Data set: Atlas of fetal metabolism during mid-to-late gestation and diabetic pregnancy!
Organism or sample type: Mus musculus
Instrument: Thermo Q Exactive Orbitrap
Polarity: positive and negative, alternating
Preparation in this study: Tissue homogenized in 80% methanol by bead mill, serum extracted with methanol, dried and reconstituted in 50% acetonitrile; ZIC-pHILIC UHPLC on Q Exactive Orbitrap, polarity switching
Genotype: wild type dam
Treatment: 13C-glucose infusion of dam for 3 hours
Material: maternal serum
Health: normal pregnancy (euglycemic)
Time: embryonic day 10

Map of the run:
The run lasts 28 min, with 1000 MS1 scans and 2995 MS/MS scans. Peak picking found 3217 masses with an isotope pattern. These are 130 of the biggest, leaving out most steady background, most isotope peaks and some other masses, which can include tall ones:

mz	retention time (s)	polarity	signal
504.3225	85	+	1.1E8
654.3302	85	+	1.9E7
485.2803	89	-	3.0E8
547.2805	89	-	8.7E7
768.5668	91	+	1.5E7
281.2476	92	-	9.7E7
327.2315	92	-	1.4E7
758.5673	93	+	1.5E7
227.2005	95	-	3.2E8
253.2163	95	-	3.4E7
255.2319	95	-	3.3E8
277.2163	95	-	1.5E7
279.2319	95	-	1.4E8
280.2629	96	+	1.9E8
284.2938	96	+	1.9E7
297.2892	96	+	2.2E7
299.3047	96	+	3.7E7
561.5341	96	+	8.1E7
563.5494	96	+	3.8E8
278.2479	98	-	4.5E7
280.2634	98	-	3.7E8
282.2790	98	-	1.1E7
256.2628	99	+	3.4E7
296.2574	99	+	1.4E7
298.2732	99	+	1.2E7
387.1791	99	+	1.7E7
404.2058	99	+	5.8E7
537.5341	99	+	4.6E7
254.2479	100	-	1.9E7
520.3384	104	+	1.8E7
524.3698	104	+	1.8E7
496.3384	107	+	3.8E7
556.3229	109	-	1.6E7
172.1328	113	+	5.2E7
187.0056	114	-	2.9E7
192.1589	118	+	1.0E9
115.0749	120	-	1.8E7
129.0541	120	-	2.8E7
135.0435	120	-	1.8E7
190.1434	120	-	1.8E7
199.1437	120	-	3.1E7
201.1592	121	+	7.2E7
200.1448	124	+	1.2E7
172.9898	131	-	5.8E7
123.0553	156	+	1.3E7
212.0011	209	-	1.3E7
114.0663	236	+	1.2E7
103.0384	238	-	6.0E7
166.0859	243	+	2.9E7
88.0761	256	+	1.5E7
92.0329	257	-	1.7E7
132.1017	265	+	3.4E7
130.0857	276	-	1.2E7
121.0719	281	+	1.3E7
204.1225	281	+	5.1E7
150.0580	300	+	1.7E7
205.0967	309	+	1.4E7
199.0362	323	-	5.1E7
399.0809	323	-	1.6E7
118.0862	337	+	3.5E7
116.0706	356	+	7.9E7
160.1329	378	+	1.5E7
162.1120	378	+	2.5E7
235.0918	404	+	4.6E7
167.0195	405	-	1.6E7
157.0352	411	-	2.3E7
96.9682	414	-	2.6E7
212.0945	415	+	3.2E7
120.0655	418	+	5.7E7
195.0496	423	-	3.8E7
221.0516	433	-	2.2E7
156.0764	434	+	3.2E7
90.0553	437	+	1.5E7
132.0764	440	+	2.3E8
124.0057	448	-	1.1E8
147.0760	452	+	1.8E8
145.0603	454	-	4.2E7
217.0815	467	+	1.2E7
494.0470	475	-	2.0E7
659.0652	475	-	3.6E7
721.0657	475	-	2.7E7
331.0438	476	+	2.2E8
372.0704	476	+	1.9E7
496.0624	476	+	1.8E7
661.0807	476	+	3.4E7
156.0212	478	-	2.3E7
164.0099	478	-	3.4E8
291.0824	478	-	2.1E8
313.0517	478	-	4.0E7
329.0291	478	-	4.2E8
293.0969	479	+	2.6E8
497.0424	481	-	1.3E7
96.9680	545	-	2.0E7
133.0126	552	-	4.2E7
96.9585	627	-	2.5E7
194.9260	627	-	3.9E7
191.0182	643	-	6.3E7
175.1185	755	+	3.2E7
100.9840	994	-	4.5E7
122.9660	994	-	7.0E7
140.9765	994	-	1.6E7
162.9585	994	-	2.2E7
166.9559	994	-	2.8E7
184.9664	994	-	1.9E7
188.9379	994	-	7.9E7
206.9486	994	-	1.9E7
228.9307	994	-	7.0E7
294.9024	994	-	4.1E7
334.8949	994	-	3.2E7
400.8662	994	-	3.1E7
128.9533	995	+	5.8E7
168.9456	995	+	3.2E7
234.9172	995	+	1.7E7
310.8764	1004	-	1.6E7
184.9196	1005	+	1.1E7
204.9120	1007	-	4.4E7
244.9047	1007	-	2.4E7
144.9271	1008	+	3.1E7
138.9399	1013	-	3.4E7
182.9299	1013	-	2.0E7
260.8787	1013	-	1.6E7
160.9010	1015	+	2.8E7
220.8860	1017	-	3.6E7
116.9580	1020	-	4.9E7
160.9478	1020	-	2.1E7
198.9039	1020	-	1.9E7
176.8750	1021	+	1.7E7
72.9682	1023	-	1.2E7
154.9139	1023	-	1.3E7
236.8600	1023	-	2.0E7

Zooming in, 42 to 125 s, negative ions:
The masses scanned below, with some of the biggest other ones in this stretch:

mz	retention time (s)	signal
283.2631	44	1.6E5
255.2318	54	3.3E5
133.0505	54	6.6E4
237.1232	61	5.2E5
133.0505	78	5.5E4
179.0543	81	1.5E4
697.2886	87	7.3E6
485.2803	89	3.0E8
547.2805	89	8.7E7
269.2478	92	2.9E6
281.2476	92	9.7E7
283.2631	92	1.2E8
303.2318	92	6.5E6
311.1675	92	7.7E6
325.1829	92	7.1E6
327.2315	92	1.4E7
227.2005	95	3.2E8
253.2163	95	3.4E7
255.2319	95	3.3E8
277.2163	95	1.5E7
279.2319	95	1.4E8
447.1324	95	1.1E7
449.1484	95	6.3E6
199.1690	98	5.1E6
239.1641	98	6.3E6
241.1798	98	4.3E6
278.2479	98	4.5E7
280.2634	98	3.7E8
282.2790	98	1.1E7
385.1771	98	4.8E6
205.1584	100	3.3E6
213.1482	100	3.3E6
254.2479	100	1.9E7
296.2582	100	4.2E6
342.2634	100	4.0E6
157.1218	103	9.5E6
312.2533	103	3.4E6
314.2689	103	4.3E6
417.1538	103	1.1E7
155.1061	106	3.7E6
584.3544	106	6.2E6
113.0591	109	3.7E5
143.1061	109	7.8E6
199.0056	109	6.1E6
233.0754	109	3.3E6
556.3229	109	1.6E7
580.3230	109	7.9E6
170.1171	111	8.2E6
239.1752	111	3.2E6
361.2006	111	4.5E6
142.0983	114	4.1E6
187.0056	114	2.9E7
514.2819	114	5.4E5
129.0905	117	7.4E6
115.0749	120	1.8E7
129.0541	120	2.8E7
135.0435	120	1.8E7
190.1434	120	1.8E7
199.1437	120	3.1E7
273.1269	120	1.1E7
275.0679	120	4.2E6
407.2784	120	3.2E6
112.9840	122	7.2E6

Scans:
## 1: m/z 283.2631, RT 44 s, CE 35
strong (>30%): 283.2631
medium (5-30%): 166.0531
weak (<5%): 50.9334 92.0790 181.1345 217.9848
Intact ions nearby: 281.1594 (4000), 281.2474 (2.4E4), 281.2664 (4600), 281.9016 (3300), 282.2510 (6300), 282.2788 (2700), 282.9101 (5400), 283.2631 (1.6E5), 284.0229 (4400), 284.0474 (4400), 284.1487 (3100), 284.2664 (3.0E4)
Ion formula C18H35O2-; adduct and structure open.

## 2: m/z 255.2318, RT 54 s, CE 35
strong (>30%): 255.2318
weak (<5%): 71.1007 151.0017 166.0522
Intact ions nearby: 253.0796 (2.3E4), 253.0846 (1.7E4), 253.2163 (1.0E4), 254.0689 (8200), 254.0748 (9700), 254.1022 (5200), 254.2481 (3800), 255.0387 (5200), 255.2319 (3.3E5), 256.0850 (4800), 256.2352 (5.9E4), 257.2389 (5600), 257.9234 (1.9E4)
Best ion formula, uncertain: C16H31O2-.

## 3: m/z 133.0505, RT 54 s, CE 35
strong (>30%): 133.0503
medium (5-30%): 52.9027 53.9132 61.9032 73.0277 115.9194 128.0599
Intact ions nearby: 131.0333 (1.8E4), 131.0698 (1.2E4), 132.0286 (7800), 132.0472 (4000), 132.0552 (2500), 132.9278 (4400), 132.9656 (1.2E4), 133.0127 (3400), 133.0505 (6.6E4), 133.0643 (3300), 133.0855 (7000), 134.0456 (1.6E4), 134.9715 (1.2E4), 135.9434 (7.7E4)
Best ion formula, uncertain: C5H9O4-.

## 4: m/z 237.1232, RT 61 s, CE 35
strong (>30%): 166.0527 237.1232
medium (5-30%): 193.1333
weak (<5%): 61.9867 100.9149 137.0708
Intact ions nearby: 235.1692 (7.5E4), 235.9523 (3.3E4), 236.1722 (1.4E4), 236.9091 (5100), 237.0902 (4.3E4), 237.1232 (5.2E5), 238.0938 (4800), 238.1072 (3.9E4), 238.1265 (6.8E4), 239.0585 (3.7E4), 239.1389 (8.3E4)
Best ion formula, uncertain: C12H17N2O3-. A better scan would help confirm this.

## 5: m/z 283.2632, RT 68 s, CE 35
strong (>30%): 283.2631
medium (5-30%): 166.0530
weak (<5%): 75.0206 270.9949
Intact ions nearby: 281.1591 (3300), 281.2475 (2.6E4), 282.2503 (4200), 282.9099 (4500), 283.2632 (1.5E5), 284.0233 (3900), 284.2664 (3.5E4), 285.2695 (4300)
Best ion formula, uncertain: C18H35O2-.

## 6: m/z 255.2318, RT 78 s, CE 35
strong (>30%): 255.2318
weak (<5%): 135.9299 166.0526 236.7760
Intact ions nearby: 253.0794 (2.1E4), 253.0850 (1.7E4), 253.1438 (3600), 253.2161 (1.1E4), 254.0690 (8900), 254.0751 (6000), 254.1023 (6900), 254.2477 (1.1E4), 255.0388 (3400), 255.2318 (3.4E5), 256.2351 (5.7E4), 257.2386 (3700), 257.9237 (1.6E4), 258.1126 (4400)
Best ion formula, uncertain: C16H31O2-.

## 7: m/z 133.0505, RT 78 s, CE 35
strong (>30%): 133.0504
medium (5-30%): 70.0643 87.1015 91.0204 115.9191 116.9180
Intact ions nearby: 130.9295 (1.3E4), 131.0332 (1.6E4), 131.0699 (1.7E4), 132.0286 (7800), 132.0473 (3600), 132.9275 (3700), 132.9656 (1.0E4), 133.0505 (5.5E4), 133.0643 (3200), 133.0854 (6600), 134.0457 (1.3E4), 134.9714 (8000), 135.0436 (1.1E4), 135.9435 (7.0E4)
Best ion formula, uncertain: C5H9O4-.

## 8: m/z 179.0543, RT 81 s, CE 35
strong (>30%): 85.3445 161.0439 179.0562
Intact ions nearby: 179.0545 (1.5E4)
Best ion formula, uncertain: C6H11O6-. Another ion of the same compound would help confirm this.

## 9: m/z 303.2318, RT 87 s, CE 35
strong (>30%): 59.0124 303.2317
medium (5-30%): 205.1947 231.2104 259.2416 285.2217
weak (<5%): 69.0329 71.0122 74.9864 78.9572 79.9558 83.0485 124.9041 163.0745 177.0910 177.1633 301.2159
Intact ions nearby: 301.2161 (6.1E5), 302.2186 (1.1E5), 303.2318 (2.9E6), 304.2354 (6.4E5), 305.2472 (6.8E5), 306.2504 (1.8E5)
Ion formula C20H31O2-; adduct and structure open. A better scan would help confirm this.

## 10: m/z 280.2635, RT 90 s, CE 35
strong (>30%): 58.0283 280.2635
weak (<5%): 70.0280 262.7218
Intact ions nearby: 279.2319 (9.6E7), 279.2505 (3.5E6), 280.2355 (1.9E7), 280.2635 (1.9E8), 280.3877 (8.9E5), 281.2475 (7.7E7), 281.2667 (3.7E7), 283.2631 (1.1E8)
Ion formula C18H34NO-; adduct and structure open.

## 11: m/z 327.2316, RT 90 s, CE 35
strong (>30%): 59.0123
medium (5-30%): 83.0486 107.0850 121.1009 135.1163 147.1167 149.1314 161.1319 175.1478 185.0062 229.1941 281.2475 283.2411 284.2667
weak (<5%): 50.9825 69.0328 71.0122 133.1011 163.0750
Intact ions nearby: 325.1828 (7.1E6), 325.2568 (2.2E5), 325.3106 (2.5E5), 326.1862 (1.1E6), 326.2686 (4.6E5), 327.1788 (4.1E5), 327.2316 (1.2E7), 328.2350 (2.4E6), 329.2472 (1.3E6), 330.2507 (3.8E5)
Best ion formula, uncertain: C22H31O2-. The call may need more than this one scan.

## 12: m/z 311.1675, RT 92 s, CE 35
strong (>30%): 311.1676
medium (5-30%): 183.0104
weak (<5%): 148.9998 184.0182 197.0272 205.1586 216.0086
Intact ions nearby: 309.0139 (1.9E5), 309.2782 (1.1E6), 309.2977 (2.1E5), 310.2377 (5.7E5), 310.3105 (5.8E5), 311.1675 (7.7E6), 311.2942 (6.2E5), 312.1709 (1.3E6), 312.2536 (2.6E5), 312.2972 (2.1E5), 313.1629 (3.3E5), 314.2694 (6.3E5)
Best ion formula, uncertain: C17H27O3S-. A better scan would help confirm this.

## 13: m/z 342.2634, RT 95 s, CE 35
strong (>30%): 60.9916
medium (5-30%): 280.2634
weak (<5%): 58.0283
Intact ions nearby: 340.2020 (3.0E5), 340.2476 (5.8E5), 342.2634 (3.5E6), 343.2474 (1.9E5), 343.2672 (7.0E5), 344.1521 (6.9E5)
Ion formula C19H36NO4-; adduct and structure open. Another ion of the same compound would help confirm this. Much of the strong signal is not assigned to this ion.

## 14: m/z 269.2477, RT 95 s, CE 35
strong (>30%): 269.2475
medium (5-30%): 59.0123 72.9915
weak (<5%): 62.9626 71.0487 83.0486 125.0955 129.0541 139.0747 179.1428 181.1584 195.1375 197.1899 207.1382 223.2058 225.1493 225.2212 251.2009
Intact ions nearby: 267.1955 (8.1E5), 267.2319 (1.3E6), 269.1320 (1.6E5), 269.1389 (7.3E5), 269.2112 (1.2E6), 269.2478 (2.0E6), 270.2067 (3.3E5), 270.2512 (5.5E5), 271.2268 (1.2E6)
Ion formula C17H33O2-; adduct and structure open. A better scan would help confirm this. The spectrum may be mixed.

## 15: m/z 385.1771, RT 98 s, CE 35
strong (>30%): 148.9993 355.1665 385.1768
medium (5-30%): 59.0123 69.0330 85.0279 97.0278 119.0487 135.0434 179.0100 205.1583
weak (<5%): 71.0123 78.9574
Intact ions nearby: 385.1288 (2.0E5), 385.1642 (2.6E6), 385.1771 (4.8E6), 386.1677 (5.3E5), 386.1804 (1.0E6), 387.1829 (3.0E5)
Reads as metal adduct ion.

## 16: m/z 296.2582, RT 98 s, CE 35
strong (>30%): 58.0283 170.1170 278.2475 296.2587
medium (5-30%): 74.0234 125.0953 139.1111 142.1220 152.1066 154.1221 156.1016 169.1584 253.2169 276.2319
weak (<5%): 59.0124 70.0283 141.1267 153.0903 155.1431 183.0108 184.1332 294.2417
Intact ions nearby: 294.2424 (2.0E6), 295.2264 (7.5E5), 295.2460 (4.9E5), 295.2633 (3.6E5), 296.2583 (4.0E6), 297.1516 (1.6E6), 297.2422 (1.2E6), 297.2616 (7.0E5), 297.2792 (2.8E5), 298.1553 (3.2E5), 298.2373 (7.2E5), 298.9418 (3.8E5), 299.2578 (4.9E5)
Ion formula C18H34NO2-; adduct and structure open.

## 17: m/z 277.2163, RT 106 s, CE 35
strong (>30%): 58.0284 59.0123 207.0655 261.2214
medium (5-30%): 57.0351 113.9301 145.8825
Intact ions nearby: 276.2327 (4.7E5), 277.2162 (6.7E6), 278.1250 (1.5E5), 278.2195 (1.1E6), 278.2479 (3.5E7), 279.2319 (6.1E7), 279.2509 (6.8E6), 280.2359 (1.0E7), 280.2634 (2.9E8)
Best ion formula, uncertain: C18H29O2-. Another ion of the same compound would help confirm this. Much of the strong signal is not assigned to this ion.

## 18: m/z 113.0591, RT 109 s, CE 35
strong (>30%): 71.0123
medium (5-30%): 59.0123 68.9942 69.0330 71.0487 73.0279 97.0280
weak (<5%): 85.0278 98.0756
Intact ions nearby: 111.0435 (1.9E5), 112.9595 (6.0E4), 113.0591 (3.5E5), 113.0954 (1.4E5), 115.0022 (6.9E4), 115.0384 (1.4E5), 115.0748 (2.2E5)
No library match. No confident formula. Losses from the precursor: C2H2O to 71.0487, C3H6 to 71.0123.

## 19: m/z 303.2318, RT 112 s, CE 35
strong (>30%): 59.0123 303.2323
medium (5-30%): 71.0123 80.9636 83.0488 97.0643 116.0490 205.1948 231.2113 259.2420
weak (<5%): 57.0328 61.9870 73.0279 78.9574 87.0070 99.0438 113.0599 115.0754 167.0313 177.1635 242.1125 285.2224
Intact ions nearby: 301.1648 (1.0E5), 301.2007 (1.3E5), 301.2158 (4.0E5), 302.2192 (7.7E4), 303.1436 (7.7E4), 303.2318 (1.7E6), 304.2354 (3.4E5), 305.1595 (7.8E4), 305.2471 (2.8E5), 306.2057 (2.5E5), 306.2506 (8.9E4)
Ion formula C20H31O2-; adduct and structure open.

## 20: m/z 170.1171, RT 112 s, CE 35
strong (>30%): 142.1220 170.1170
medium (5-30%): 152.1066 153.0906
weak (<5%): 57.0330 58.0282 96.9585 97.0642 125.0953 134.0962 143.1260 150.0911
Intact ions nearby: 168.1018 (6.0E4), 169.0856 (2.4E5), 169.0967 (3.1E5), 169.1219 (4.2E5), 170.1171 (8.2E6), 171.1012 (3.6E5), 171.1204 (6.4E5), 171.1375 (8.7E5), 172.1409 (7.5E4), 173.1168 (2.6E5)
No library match. No confident formula. Losses from the precursor: NH3 to 153.0906, H2O to 152.1066, CO to 142.1220.

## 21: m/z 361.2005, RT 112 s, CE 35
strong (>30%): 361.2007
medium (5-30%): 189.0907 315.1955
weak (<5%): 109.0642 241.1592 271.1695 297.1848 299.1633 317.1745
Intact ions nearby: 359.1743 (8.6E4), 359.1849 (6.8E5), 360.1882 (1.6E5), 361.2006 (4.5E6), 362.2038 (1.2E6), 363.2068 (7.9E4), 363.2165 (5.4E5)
Ion formula C21H29O5-; adduct and structure open. Likely class: Steroids and steroid derivatives.
Peak assignments:
- 241.1592 C17H21O-
- 271.1695 C18H23O2-
- 297.1848 C20H25O2-
- 299.1633 C19H23O3-
- 315.1955 C20H27O3-
- 317.1745 C19H25O4-
- 361.2007 C21H29O5- (precursor)

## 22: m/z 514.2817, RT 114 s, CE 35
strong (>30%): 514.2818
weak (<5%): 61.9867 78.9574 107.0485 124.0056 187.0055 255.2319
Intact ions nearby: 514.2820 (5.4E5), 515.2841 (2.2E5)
Best ion formula, uncertain: C26H44NO7S-. A better scan would help confirm this.

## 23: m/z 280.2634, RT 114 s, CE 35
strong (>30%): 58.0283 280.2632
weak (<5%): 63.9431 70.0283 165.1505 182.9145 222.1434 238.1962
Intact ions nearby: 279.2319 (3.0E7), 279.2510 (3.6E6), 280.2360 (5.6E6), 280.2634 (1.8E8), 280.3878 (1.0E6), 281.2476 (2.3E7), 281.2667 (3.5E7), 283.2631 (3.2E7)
Ion C18H34NO-, likely [M-H]- of C18H35NO; structure open.

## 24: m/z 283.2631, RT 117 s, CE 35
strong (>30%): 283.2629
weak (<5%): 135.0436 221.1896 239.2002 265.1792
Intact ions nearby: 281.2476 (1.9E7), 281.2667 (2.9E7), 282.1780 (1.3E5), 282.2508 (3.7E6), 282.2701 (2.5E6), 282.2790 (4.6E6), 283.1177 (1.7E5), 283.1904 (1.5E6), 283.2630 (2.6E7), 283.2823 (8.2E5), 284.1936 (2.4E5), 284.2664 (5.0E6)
Best ion formula, uncertain: C18H35O2-.
Peak assignments:
- 221.1896 C15H25O-
- 239.2002 C15H27O2-
- 283.2629 C18H35O2- (precursor)

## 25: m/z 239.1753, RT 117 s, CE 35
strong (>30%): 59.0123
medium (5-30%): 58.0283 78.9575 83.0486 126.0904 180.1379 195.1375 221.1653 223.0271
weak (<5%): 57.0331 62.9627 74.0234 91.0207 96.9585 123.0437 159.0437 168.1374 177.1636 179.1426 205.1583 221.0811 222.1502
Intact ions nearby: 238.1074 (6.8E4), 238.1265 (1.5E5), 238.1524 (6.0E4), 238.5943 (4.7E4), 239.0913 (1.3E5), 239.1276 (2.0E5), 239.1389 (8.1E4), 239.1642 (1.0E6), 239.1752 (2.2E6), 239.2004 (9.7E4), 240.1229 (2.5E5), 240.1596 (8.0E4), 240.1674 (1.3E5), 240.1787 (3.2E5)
Best ion formula, uncertain: C13H23N2O2-. Much of the strong signal is not assigned to this ion.

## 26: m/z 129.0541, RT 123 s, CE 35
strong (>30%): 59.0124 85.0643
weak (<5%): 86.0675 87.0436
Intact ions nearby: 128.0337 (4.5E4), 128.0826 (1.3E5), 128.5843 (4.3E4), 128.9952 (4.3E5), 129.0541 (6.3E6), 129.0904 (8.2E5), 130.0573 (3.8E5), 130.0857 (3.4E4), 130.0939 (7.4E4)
Ion formula C6H9O3-; adduct and structure open.

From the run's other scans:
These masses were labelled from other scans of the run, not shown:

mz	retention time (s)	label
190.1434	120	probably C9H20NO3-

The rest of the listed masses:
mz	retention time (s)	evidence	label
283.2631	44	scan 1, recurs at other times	probably C18H35O2- (perhaps background, or a peak's tail)
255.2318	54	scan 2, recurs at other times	tentatively C16H31O2- (perhaps background, or a peak's tail)
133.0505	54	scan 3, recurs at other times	tentatively C5H9O4- (perhaps background, or a peak's tail)
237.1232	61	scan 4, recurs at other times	tentatively C12H17N2O3- (perhaps background, or a peak's tail)
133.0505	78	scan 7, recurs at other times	tentatively C5H9O4- (perhaps background, or a peak's tail)
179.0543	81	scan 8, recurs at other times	tentatively C6H11O6- (perhaps background, or a peak's tail)
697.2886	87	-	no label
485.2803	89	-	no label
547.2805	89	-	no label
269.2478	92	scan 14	probably C17H33O2- (the spectrum may be mixed)
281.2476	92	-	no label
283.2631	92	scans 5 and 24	tentatively C18H35O2-
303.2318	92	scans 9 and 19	probably C20H31O2-
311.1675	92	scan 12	tentatively C17H27O3S-
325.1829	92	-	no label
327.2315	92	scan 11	tentatively C22H31O2-
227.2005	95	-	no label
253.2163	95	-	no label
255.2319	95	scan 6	tentatively C16H31O2-
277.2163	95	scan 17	tentatively C18H29O2- (the spectrum may be mixed)
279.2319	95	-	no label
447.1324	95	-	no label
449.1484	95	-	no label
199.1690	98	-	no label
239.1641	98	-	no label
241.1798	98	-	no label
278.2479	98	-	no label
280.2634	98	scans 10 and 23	probably C18H35NO [M-H]-
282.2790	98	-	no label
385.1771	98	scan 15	probably a metal adduct ion
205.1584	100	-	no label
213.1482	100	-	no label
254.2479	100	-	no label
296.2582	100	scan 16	probably C18H34NO2-
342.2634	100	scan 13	probably C19H36NO4- (the spectrum may be mixed)
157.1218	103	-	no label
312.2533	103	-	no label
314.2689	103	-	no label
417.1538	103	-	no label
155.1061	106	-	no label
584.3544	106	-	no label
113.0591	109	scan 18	no label
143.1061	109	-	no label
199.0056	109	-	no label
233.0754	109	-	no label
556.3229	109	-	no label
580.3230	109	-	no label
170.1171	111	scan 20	no label
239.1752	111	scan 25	tentatively C13H23N2O2- (the spectrum may be mixed)
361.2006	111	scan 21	C21H29O5-
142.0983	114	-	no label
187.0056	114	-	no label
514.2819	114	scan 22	tentatively C26H44NO7S-
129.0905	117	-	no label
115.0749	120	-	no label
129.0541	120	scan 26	probably C6H9O3-
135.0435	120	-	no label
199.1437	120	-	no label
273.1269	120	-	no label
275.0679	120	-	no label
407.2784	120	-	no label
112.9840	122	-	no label